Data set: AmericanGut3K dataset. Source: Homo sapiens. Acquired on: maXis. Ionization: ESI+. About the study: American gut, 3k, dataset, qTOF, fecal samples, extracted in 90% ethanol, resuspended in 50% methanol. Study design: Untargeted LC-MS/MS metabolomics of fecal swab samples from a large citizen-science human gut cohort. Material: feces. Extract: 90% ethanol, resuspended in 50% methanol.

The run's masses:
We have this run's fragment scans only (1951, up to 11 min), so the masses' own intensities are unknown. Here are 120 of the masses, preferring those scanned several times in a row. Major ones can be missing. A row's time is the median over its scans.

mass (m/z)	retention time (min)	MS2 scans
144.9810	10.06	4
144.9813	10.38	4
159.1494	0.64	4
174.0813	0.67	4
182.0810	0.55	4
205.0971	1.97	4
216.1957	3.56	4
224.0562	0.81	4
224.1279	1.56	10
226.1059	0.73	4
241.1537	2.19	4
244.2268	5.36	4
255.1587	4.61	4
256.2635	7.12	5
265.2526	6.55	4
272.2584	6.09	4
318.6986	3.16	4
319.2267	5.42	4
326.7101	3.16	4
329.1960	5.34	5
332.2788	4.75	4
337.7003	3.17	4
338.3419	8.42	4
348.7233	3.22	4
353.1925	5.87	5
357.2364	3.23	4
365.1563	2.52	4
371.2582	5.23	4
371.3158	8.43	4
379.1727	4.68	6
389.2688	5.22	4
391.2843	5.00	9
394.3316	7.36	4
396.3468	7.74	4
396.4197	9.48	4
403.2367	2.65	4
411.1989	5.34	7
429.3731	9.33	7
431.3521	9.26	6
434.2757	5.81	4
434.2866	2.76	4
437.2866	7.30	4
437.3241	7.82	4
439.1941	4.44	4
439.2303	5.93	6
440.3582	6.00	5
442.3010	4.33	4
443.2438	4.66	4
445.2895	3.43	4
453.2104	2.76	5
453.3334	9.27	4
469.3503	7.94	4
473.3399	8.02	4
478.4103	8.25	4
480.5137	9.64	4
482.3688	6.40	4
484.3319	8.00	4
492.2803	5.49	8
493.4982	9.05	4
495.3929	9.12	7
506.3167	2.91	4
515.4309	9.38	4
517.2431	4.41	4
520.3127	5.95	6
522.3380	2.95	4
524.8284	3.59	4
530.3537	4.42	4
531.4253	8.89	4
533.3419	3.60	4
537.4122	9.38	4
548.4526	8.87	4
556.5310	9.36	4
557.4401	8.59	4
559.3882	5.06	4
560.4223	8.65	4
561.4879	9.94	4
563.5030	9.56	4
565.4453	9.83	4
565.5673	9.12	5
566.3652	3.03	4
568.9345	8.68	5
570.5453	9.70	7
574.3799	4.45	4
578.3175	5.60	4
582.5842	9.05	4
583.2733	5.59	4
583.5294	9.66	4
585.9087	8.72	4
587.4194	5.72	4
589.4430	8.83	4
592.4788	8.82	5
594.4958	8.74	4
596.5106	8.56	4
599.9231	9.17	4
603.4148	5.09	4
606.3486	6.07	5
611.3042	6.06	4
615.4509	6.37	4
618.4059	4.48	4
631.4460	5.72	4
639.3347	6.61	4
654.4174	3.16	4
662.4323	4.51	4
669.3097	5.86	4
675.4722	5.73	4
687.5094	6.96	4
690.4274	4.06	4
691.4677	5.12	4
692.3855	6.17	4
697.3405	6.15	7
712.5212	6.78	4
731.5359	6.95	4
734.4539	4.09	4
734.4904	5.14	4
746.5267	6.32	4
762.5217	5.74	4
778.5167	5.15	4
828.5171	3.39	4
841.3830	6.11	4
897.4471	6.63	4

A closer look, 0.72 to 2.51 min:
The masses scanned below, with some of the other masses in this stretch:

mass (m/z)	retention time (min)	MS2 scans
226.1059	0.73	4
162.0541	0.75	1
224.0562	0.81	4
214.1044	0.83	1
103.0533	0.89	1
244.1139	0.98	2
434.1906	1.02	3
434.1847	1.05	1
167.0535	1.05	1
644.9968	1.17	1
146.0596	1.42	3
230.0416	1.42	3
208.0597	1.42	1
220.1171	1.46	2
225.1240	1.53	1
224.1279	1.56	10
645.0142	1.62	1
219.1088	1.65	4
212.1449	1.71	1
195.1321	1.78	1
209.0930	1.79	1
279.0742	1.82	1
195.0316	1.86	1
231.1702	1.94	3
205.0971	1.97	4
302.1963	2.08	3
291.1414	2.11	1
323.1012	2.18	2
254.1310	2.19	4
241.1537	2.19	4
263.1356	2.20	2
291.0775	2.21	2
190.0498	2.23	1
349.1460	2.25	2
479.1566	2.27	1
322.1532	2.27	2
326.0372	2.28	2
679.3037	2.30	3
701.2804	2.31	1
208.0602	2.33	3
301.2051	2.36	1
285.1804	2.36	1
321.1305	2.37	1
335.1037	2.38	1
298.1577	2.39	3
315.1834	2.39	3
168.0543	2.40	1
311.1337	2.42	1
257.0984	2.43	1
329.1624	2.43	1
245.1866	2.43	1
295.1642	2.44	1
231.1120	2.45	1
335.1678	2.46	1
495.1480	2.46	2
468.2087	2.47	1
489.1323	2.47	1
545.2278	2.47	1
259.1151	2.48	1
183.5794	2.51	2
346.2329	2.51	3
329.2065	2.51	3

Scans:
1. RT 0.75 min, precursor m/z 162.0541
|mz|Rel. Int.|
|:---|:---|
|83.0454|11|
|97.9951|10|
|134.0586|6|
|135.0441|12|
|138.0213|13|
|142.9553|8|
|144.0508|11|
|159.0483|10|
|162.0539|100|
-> Tentative composition C9H8NO2+. A better scan would help confirm this.

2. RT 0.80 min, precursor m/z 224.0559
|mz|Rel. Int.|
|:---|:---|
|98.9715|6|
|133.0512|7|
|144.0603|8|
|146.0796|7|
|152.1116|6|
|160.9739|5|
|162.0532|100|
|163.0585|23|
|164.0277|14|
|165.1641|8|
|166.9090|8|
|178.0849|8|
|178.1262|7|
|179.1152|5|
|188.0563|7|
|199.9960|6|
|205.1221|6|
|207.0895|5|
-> The ion is C10H10NO5+. A better scan would help confirm this.

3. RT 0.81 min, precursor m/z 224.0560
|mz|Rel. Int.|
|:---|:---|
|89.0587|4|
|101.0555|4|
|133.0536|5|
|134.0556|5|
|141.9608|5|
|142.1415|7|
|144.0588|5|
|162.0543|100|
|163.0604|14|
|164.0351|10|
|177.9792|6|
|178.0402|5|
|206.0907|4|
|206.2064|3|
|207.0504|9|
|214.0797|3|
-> C10H10NO5+; most likely C10H9NO5 as [M+H]+. No structure assigned. A better scan would help confirm this. (p = 0.91).
Ranked candidates for C10H9NO5 [M+H]+: 2,3-dihydro-3,5-dihydroxy-2-oxo-3-indoleacetic acid, O=C(O)CC1(O)C(=O)Nc2ccc(O)cc21 0.32; 3-(2-carboxyethanimidoyl)-2-hydroxybenzoic acid, N=C(CC(=O)O)c1cccc(C(=O)O)c1O 0.03; something else 0.65
Annotated peaks: m/z 162.0543 C9H8NO2+

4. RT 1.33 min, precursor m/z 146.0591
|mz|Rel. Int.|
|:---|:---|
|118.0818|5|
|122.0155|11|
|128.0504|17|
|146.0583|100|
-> Tentative composition C9H8NO+. A better scan would help confirm this.

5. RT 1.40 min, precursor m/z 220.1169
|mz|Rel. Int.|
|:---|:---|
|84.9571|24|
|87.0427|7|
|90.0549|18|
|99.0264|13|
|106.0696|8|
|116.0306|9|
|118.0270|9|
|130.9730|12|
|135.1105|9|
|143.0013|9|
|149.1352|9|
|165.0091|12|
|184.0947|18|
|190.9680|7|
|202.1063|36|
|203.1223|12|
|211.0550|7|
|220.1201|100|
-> Losses from the precursor: H2O to 202.1063, 2 H2O to 184.0947. Small ions: 90.0549 C3H8NO2+. No formula scored well. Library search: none.

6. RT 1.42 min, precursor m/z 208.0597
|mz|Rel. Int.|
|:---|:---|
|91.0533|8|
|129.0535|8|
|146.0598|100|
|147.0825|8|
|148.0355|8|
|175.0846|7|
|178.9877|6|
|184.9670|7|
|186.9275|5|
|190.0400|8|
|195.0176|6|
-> Tentative composition C10H10NO4+. (p = 0.80).
Ranked candidates for C10H9NO4 [M+H]+: 2-Formaminobenzoylacetate, O=CNc1ccccc1C(=O)CC(=O)O 0.08; 2-(1a-hydroxy-2H-oxireno[2,3-b]indol-6b-yl)acetic acid, O=C(O)CC12OC1(O)Nc1ccccc12 0.05; something else 0.87
Annotated peaks: m/z 146.0598 C9H8NO+; m/z 91.0533 C7H7+

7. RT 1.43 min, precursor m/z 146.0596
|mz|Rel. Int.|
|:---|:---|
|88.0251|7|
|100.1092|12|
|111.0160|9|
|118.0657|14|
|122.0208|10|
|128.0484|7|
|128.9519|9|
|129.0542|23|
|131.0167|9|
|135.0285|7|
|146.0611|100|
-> Tentative composition C9H8NO+.

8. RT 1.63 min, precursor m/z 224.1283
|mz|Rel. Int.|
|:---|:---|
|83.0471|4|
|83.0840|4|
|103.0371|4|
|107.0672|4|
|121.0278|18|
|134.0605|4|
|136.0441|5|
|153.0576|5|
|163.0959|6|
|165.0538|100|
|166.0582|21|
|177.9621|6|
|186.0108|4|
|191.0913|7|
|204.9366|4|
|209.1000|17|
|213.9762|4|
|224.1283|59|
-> Tentative composition C12H18NO3+. A better scan would help confirm this. (p = 0.81).
Annotated peaks: m/z 224.1283 C12H18NO3+ precursor; m/z 165.0538 C9H9O3+; m/z 121.0278 C7H5O2+

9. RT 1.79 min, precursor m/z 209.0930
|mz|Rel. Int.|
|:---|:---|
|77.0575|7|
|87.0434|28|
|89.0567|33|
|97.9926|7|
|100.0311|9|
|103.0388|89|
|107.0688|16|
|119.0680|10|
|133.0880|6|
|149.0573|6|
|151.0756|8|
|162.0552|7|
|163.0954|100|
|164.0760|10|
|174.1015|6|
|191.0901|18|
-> Small ions: 174.1015 C10H12N3+, 103.0388 C4H7O3+, 87.0434 C4H7O2+. No formula scored well. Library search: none.

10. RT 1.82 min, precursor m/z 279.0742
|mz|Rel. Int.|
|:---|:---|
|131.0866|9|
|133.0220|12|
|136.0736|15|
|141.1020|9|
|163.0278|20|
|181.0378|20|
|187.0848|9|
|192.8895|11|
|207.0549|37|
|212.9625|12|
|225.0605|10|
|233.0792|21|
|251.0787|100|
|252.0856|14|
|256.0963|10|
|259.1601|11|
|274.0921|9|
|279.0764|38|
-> Losses from the precursor: CO to 251.0787. No formula scored well. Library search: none.

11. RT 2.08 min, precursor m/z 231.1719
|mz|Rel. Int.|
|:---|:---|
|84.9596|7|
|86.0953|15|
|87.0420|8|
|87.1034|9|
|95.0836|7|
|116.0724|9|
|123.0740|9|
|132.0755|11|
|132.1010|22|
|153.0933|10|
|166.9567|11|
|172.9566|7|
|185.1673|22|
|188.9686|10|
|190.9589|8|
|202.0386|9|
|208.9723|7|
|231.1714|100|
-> The ion is C11H23N2O3+. A better scan would help confirm this.

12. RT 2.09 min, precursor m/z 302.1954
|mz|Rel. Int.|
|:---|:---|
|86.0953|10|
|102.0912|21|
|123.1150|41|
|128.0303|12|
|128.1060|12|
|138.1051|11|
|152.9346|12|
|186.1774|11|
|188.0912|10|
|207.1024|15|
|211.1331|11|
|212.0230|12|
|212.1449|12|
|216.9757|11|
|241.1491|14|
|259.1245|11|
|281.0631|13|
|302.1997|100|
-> Losses from the precursor: C3H9NO2 to 211.1331. Small ions: 86.0953 C5H12N+. Often a marker: 86.0953 (leucine or isoleucine immonium); isomers are possible. No formula scored well. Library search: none.

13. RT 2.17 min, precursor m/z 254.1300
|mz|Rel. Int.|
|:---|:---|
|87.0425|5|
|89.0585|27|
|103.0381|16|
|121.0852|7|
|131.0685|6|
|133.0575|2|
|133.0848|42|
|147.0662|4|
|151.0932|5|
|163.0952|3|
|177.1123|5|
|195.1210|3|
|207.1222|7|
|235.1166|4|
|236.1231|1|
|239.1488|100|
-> No formula scored well. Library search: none.

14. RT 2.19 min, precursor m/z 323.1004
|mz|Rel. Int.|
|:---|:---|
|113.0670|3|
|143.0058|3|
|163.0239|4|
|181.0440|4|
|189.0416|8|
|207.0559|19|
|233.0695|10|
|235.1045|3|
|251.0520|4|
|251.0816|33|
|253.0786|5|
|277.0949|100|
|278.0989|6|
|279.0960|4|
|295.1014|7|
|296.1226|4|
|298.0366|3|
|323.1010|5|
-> Tentative composition C18H15N2O4+. A better scan would help confirm this. (p = 0.75).
Annotated peaks: m/z 323.1010 C18H15N2O4+ precursor; m/z 277.0949 C17H13N2O2+; m/z 251.0816 C15H11N2O2+; m/z 233.0695 C15H9N2O+; m/z 207.0559 C13H7N2O+

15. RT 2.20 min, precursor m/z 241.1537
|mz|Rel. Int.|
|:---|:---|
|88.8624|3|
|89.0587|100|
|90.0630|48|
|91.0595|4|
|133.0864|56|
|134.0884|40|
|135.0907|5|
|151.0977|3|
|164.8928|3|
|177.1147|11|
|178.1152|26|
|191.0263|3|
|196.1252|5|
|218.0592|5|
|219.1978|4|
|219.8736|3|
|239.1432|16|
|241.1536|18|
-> Small ions: 133.0864 C6H13O3+, 89.0587 C4H9O2+. Often a marker: 133.0864 (polyethylene glycol unit), 89.0587 (polyethylene glycol unit); isomers are possible. No formula scored well. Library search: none.

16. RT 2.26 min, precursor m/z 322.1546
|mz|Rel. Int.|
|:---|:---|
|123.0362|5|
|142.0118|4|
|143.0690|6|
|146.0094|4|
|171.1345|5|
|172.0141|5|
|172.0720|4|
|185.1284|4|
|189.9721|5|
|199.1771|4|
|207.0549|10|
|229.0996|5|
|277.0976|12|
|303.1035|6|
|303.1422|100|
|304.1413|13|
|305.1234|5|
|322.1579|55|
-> Tentative composition C19H20N3O2+.

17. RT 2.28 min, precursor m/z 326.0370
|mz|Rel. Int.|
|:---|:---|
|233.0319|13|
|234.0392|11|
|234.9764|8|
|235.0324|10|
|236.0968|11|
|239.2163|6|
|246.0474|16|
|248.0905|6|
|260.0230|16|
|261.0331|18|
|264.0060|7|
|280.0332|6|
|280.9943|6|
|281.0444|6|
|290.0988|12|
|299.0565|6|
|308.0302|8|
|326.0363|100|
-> Tentative composition C11H12N5O3S2+.

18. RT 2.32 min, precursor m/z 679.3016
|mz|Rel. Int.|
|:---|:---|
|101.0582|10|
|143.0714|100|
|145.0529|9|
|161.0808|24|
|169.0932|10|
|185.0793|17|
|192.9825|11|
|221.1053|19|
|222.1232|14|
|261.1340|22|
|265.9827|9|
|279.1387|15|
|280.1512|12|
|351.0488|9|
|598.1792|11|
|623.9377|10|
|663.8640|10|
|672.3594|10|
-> Tentative composition C27H51O19+. A better scan would help confirm this.

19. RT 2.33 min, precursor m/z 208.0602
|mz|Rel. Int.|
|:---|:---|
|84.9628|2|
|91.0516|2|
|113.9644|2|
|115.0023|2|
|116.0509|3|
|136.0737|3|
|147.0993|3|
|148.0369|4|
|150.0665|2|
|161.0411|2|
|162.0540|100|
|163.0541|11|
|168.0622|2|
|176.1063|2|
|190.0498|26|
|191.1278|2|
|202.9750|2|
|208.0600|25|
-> C10H10NO4+; most likely C10H9NO4 as [M+H]+. No structure assigned. A better scan would help confirm this. (p = 0.85).
Annotated peaks: m/z 208.0600 C10H10NO4+ precursor; m/z 190.0498 C10H8NO3+; m/z 162.0540 C9H8NO2+

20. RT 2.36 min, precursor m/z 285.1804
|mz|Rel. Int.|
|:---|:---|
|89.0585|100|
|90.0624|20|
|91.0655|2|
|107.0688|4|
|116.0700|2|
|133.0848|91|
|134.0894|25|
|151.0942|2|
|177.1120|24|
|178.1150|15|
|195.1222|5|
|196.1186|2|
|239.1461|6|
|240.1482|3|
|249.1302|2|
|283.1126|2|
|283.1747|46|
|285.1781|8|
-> Tentative composition C14H25N2O4+. Another ion of the same compound would help confirm this.

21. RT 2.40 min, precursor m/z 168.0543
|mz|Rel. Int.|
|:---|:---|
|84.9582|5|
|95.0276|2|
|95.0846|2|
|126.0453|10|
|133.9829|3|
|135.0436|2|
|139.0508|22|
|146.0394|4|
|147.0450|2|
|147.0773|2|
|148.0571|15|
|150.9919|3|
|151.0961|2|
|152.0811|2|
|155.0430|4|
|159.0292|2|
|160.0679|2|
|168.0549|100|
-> No formula scored well. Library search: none.

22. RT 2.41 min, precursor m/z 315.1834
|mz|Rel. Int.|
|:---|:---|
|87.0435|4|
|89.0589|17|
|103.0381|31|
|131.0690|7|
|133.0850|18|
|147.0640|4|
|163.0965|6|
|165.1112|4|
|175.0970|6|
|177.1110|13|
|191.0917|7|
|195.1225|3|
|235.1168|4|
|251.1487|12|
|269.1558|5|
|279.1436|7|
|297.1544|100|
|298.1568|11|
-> Probably not a sample metabolite as such: magnesium adduct ion, MgC15H31O3S+. (p = 0.50)

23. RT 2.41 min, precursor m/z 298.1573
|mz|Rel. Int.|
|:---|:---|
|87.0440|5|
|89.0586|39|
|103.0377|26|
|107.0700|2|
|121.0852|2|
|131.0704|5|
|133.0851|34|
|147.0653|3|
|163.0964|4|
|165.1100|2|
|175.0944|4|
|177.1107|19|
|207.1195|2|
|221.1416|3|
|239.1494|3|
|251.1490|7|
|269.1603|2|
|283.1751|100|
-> Small ions: 89.0586 C4H9O2+, 87.0440 C4H7O2+. Often a marker: 89.0586 (polyethylene glycol unit); isomers are possible. No formula scored well. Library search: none.

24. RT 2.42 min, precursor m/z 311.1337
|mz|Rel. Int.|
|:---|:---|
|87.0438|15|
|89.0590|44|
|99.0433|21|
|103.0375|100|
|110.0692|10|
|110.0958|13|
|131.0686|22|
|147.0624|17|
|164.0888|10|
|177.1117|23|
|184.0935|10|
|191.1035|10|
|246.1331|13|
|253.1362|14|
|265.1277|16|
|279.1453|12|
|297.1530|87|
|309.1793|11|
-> Tentative composition C12H23O9+. Some main peaks are unassigned, so the spectrum may be mixed.

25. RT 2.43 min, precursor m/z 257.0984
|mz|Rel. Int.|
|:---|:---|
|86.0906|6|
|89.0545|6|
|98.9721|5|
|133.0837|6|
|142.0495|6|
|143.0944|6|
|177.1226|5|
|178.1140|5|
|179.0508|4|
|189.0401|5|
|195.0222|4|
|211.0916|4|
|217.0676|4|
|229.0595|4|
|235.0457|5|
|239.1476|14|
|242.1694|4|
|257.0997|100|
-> Losses from the precursor: CH2O2 to 211.0916, C6H6 to 179.0508. No formula scored well. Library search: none.

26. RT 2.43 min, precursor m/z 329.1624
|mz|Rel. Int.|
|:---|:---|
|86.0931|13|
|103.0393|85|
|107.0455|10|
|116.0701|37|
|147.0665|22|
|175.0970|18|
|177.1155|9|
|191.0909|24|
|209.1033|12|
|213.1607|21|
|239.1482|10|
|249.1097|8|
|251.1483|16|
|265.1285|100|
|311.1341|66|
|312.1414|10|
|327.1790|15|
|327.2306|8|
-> Small ions: 116.0701 C5H10NO2+, 103.0393 C4H7O3+. No formula scored well. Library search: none.

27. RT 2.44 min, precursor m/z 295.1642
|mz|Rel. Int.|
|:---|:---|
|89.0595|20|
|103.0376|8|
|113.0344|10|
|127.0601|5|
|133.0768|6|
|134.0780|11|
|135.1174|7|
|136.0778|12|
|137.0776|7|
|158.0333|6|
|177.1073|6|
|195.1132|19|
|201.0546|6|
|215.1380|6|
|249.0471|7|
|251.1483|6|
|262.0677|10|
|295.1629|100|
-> The ion is C15H23N2O4+. A better scan would help confirm this.

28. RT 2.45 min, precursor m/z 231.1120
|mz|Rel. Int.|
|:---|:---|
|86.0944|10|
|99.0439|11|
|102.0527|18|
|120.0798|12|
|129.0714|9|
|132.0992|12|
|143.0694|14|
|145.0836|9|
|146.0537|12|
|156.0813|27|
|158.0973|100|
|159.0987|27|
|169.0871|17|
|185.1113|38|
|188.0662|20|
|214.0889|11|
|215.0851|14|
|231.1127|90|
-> C13H15N2O2+; most likely C13H14N2O2 as [M+H]+. No structure assigned.

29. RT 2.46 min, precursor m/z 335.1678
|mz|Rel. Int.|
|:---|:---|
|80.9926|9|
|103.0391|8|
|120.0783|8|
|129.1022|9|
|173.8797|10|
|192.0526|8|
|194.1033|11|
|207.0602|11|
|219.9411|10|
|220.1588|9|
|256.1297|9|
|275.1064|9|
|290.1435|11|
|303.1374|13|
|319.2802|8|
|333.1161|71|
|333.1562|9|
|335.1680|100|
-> Small ions: 129.1022 C6H13N2O+, 103.0391 C4H7O3+. No formula scored well. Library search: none.

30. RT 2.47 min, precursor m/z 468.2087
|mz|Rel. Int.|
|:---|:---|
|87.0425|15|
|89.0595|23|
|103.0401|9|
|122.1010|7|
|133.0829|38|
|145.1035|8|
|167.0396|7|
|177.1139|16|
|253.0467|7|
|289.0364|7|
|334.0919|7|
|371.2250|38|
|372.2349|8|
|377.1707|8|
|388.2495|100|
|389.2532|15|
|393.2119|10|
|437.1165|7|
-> Losses from the precursor: SO3 to 388.2495. Small ions: 89.0595 C4H9O2+. Often a marker: 89.0595 (polyethylene glycol unit); isomers are possible. No formula scored well. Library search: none.

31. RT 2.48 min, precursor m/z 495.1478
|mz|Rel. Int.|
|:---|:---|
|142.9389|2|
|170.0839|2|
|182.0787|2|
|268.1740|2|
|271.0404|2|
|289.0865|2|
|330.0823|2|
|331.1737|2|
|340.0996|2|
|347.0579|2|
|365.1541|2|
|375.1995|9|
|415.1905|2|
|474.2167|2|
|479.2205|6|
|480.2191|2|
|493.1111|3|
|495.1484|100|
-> Losses from the precursor: SO3 to 415.1905. No formula scored well. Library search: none.

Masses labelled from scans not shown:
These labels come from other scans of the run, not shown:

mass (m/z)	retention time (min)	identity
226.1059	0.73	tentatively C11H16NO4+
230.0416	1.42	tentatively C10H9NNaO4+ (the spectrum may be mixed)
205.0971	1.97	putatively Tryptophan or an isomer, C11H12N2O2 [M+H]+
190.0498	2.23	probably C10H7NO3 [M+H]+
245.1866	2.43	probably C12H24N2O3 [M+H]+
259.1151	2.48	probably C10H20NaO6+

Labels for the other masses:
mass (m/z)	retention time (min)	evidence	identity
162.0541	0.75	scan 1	tentatively C9H8NO2+
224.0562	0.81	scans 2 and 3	probably C10H9NO5 [M+H]+
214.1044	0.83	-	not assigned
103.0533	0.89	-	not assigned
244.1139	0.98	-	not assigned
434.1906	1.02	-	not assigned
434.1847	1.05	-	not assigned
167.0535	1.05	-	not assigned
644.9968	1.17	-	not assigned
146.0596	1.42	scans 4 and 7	tentatively C9H8NO+
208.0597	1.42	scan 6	tentatively C10H10NO4+
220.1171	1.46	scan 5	not assigned
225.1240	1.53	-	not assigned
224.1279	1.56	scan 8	tentatively C12H18NO3+
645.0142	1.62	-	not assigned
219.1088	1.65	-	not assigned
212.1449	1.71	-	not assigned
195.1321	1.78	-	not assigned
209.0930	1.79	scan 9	not assigned
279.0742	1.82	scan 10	not assigned
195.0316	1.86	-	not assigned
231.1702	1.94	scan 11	probably C11H23N2O3+
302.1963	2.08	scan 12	not assigned
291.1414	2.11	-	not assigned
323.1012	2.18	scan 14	tentatively C18H15N2O4+
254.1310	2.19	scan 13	not assigned
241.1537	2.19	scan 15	not assigned
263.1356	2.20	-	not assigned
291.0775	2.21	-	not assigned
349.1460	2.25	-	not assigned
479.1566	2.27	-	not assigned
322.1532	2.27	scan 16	tentatively C19H20N3O2+
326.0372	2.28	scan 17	tentatively C11H12N5O3S2+
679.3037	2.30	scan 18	tentatively C27H51O19+
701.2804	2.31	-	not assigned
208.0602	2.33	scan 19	probably C10H9NO4 [M+H]+
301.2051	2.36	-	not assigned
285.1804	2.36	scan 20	tentatively C14H25N2O4+
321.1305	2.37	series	likely a PEG-type polymer or detergent, in a series with steps of C2H4O
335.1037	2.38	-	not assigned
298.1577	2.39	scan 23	not assigned
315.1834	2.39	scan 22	probably a magnesium adduct ion
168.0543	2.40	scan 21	not assigned
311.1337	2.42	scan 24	tentatively C12H23O9+ (the spectrum may be mixed)
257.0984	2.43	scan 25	not assigned
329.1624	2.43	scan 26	not assigned
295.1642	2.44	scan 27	probably C15H23N2O4+
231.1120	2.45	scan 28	probably C13H14N2O2 [M+H]+
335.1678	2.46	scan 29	not assigned
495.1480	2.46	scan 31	not assigned
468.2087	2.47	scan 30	not assigned
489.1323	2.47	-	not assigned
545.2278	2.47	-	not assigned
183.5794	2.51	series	likely a PEG-type polymer or detergent, in a series with steps of C2H4O
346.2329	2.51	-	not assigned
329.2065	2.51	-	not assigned